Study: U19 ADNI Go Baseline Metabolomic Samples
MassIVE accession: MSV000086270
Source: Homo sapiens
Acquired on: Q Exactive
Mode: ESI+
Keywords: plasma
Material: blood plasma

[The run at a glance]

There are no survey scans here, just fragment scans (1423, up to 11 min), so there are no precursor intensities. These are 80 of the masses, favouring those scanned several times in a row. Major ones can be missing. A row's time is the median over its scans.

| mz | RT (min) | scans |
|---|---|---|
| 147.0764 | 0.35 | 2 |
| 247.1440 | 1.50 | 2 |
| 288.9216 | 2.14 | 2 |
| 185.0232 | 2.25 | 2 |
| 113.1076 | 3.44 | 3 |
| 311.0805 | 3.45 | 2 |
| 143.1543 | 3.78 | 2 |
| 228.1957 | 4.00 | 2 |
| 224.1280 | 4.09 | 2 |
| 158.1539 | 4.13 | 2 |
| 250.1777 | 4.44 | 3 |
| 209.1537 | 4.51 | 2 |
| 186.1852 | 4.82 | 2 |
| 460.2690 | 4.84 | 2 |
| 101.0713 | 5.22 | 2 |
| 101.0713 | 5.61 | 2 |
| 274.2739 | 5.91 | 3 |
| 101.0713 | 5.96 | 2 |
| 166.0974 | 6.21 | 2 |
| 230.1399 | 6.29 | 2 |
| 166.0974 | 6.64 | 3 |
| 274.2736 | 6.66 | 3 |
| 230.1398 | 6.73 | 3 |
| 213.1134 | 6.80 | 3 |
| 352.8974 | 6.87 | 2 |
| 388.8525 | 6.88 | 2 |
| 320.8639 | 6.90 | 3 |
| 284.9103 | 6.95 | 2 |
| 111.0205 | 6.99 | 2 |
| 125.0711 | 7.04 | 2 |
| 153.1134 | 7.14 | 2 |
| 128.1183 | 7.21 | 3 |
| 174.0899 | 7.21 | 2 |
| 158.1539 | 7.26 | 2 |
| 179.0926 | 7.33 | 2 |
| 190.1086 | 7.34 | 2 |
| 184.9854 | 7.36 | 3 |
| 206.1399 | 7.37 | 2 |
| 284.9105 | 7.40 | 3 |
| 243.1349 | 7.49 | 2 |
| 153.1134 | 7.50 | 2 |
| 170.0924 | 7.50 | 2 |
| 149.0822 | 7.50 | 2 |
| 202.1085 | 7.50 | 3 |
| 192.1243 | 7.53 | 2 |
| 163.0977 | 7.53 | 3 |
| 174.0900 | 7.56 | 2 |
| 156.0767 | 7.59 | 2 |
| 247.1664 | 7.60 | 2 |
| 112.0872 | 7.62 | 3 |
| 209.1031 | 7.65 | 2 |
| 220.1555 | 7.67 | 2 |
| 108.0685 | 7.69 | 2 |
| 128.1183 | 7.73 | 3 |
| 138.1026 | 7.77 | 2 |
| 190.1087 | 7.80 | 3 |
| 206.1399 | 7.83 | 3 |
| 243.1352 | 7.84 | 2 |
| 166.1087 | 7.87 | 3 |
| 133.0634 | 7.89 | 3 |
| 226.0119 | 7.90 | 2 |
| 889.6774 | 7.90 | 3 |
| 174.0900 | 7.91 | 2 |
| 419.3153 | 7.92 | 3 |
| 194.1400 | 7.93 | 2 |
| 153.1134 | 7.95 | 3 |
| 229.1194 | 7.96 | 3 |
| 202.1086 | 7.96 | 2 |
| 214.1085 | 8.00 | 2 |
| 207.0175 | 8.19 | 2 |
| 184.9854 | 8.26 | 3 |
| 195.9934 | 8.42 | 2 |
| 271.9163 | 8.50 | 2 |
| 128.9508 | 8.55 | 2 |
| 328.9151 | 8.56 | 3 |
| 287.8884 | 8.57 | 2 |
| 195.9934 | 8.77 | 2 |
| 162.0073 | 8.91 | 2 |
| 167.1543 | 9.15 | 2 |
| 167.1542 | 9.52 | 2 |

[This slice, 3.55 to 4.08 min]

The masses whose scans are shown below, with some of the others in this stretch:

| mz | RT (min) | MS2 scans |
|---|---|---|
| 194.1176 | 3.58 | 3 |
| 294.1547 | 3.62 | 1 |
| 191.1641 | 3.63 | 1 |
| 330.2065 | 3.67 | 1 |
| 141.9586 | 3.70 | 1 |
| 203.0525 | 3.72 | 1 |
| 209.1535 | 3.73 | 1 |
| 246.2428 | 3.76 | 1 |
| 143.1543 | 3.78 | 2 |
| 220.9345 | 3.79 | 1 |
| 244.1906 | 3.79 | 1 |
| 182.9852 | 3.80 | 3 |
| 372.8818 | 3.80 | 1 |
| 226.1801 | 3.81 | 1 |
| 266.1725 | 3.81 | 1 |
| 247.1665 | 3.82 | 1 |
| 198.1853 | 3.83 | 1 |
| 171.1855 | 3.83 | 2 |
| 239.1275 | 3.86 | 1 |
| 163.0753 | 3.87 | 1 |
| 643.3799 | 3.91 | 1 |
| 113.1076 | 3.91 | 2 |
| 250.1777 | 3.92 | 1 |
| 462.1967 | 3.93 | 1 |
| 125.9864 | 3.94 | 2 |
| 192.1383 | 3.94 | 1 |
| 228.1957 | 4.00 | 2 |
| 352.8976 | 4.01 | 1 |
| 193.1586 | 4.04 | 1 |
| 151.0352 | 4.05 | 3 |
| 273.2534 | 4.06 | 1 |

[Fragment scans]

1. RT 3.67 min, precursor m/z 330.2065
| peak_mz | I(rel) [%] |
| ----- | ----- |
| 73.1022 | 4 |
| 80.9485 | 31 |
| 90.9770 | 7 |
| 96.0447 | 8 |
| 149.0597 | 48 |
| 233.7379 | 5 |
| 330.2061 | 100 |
Ion formula probably C20H28NO3+.
Assigned peaks: m/z 73.1022 C5H13+ | m/z 96.0447 C5H6NO+ | m/z 149.0597 C9H9O2+ | m/z 330.2061 C20H28NO3+ (precursor)

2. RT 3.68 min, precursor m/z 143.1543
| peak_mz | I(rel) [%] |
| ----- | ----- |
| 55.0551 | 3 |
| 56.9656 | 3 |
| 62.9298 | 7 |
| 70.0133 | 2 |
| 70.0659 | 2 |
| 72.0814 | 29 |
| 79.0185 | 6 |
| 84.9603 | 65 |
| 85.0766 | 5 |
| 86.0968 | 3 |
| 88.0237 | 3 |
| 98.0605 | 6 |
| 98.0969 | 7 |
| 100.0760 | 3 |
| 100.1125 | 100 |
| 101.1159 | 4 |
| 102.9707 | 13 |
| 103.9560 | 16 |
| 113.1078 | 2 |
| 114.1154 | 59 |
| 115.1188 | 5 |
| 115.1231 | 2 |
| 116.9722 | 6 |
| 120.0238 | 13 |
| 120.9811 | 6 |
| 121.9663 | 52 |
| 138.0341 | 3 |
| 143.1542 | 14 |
Ion C8H19N2+, likely [M+H]+ of C8H18N2; structure open.
Assigned peaks: m/z 72.0814 C4H10N+ loss of C4H9N | m/z 85.0766 C4H9N2+ loss of C4H10 | m/z 98.0969 C6H12N+ loss of C2H7N | m/z 100.1125 C6H14N+ loss of C2H5N | m/z 143.1542 C8H19N2+ (precursor)

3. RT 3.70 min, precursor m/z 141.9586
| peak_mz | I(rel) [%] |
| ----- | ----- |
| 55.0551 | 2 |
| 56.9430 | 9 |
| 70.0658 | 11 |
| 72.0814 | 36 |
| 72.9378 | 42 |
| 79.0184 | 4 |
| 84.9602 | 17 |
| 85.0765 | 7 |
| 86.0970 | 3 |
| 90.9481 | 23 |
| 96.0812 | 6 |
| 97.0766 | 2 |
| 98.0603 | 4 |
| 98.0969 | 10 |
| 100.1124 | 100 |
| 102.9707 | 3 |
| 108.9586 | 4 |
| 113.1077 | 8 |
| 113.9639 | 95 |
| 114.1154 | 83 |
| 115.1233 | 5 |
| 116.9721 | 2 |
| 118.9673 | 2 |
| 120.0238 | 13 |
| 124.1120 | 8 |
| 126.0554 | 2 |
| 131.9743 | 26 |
Likely inorganic or metal-containing ion.

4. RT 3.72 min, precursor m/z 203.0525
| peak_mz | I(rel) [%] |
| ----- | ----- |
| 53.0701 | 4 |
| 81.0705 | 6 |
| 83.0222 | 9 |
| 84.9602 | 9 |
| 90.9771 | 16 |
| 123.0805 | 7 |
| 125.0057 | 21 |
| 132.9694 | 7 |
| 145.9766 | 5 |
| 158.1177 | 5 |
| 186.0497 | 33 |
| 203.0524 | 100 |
Likely Diphenylsulfoxide, [O-][S+](c1ccccc1)c1ccccc1 (C12H10OS, [M+H]+).

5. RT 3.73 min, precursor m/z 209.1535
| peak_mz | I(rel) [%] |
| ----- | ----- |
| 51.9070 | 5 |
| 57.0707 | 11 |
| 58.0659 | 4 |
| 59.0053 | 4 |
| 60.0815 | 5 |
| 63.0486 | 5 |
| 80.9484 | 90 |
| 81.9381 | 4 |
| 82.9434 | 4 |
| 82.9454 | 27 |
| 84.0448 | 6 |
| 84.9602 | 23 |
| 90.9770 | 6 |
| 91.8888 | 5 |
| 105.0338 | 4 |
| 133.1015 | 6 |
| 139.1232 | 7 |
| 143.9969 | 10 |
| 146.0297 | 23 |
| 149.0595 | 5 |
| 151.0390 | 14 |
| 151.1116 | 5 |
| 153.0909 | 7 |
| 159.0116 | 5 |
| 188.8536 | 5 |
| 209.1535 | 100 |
Composition C13H21O2+; not identified further. A better scan would help confirm this. Much of the strong signal is not assigned to this ion.

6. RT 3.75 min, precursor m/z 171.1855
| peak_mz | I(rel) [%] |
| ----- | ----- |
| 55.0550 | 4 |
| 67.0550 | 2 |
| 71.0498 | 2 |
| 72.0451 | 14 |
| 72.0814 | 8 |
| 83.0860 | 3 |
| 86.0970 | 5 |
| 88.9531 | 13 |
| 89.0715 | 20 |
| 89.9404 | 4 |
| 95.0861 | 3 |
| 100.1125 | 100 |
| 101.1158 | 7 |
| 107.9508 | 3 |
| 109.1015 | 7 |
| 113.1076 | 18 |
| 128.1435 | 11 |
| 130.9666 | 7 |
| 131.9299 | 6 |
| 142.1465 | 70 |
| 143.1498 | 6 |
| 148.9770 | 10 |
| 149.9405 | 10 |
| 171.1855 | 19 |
Ion C10H23N2+, likely [M+H]+ of C10H22N2; structure open.
Possible structures for C10H22N2 [M+H]+ (probability): N,N,N',N'-tetraethylethene-1,2-diamine, CCN(C=CN(CC)CC)CC (17%) | none of these (83%)
Assigned peaks: m/z 72.0814 C4H10N+ loss of C6H13N | m/z 86.0970 C5H12N+ loss of C5H11N | m/z 100.1125 C6H14N+ loss of C4H9N | m/z 113.1076 C6H13N2+ loss of C4H10 | m/z 128.1435 C8H18N+ loss of C2H5N | m/z 171.1855 C10H23N2+ (precursor)

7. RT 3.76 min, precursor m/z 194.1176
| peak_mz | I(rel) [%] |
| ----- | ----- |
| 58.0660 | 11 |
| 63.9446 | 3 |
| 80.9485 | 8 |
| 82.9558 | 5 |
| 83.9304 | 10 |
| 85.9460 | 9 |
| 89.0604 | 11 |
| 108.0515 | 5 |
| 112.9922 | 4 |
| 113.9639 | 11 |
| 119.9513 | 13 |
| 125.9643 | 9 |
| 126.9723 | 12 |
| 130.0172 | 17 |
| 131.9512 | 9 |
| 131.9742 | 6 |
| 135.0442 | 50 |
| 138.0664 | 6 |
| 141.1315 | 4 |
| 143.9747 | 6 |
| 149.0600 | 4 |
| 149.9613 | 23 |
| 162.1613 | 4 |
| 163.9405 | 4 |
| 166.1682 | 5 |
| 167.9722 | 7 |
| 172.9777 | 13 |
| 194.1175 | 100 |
Composition C11H16NO2+; not identified further. A better scan would help confirm this.

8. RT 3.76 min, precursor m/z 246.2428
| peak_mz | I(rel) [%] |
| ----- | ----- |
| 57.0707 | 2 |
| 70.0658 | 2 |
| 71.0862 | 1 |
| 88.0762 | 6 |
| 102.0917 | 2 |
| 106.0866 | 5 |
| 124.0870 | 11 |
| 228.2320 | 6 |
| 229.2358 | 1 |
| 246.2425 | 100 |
Composition C14H32NO2+; not identified further. Class: Fatty Acyls.
Assigned peaks: m/z 57.0707 C4H9+ | m/z 71.0862 C5H11+ | m/z 228.2320 C14H30NO+ loss of H2O | m/z 246.2425 C14H32NO2+ (precursor)

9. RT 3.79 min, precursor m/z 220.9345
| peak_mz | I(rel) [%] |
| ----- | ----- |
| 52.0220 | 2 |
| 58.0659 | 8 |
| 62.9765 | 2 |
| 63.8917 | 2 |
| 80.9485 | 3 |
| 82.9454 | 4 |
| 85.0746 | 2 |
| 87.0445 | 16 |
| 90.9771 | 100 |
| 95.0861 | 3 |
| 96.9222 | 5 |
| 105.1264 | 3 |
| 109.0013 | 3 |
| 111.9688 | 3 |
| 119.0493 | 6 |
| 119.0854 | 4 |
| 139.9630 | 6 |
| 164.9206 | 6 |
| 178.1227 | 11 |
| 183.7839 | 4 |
Likely inorganic or metal-containing ion.

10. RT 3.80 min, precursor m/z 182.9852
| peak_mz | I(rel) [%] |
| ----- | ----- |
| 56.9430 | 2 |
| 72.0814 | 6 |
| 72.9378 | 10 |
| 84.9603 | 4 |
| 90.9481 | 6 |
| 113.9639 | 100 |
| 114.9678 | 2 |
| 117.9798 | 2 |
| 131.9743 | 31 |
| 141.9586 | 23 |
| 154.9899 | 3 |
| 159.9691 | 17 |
Likely inorganic or metal-containing ion.

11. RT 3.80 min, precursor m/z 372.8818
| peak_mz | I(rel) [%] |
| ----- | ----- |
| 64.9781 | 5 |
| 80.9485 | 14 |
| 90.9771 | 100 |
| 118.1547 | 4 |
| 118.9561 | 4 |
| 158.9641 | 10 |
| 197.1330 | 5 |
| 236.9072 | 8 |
Likely inorganic or metal-containing ion.

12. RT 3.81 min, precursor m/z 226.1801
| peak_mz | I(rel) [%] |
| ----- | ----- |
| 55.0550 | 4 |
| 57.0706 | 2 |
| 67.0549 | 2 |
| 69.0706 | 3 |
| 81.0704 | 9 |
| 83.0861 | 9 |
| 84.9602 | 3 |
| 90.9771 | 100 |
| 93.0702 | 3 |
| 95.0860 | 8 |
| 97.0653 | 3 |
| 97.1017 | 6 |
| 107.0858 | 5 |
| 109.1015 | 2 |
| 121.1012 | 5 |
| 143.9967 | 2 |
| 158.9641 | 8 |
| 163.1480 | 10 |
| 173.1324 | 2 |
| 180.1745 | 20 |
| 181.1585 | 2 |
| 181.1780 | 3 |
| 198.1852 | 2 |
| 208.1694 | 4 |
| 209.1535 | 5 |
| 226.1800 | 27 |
Ion formula probably C13H24NO2+. Much of the strong signal is not assigned to this ion.

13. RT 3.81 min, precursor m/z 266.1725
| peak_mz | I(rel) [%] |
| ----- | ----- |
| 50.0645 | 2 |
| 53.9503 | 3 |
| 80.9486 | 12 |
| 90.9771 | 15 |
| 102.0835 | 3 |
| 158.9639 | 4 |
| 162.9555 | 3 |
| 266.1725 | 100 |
Composition C13H25NNaO3+; not identified further. Another ion of the same compound would help confirm this.

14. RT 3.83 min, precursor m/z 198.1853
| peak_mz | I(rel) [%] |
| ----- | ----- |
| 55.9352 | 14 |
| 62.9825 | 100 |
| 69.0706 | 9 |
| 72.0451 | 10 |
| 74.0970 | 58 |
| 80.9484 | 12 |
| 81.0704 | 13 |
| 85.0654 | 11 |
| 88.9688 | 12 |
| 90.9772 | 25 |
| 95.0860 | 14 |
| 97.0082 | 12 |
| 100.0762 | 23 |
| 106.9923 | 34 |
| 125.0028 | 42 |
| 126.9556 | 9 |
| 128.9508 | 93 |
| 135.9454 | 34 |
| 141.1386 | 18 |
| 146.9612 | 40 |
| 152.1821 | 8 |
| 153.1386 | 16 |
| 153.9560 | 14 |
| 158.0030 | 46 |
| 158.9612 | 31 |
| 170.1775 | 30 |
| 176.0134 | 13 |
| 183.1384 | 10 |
Composition C12H24NO+; not identified further. A better scan would help confirm this. Much of the strong signal is not assigned to this ion.

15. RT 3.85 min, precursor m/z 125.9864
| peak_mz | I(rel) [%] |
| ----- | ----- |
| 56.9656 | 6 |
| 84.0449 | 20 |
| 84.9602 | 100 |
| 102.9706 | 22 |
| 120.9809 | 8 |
Probably not a sample metabolite as such: calcium adduct ion, CaC3H4NO2+.

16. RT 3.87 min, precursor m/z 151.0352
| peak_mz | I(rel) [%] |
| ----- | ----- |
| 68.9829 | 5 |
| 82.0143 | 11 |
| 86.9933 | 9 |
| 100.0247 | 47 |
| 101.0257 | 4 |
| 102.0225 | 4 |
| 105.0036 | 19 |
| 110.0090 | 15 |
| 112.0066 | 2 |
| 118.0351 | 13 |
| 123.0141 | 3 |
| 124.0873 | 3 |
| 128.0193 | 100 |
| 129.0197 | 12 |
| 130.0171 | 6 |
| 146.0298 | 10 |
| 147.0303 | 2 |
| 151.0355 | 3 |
Probably not a sample metabolite as such: magnesium adduct ion, MgC5H7N2O2+.

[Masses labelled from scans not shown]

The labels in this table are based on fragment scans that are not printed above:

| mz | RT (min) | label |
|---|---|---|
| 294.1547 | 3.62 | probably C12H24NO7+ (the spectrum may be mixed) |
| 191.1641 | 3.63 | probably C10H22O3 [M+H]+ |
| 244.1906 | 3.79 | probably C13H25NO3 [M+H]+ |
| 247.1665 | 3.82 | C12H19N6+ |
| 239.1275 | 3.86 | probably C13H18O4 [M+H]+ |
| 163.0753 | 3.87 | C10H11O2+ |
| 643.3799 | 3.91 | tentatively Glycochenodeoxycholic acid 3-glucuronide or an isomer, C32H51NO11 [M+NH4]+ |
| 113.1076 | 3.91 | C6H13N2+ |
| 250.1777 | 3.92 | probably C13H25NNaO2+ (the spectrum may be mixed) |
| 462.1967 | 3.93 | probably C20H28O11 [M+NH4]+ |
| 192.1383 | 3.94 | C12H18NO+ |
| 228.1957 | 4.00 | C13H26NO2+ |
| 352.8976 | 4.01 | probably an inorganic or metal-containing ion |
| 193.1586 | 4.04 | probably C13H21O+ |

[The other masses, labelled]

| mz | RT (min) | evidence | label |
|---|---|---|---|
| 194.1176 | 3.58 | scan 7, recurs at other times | probably C11H16NO2+ (perhaps background, or a peak's tail) |
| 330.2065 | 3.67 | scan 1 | tentatively C20H28NO3+ |
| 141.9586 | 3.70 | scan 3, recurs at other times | probably an inorganic or metal-containing ion (perhaps background, or a peak's tail) |
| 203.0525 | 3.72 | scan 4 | likely Diphenylsulfoxide, C12H10OS [M+H]+, usually a lab contaminant |
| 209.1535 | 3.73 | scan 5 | probably C13H21O2+ (the spectrum may be mixed) |
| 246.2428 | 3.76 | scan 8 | C14H32NO2+ |
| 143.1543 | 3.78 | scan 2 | probably C8H18N2 [M+H]+ |
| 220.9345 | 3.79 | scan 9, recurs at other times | probably an inorganic or metal-containing ion (perhaps background, or a peak's tail) |
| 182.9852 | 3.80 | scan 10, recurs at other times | probably an inorganic or metal-containing ion (perhaps background, or a peak's tail) |
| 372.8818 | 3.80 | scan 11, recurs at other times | probably an inorganic or metal-containing ion (perhaps background, or a peak's tail) |
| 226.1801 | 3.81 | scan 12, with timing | probably [M+H-H2O]+ of the molecule that gives 244.1906 (C13H25NO3) |
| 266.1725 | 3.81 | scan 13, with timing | probably [M+Na]+ of the molecule that gives 244.1906 (C13H25NO3) |
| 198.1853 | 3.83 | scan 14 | probably C12H24NO+ (the spectrum may be mixed) |
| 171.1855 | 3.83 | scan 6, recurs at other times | probably C10H22N2 [M+H]+ (perhaps background, or a peak's tail) |
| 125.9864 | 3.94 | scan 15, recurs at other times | probably a calcium adduct ion (perhaps background, or a peak's tail) |
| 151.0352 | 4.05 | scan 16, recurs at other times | probably a magnesium adduct ion (perhaps background, or a peak's tail) |
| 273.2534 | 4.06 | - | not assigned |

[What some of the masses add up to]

- At 3.79 min, 3 masses probably come from one molecule, C13H25NO3: 244.1906 [M+H]+, 266.1725 [M+Na]+ and 226.1801 [M+H-H2O]+.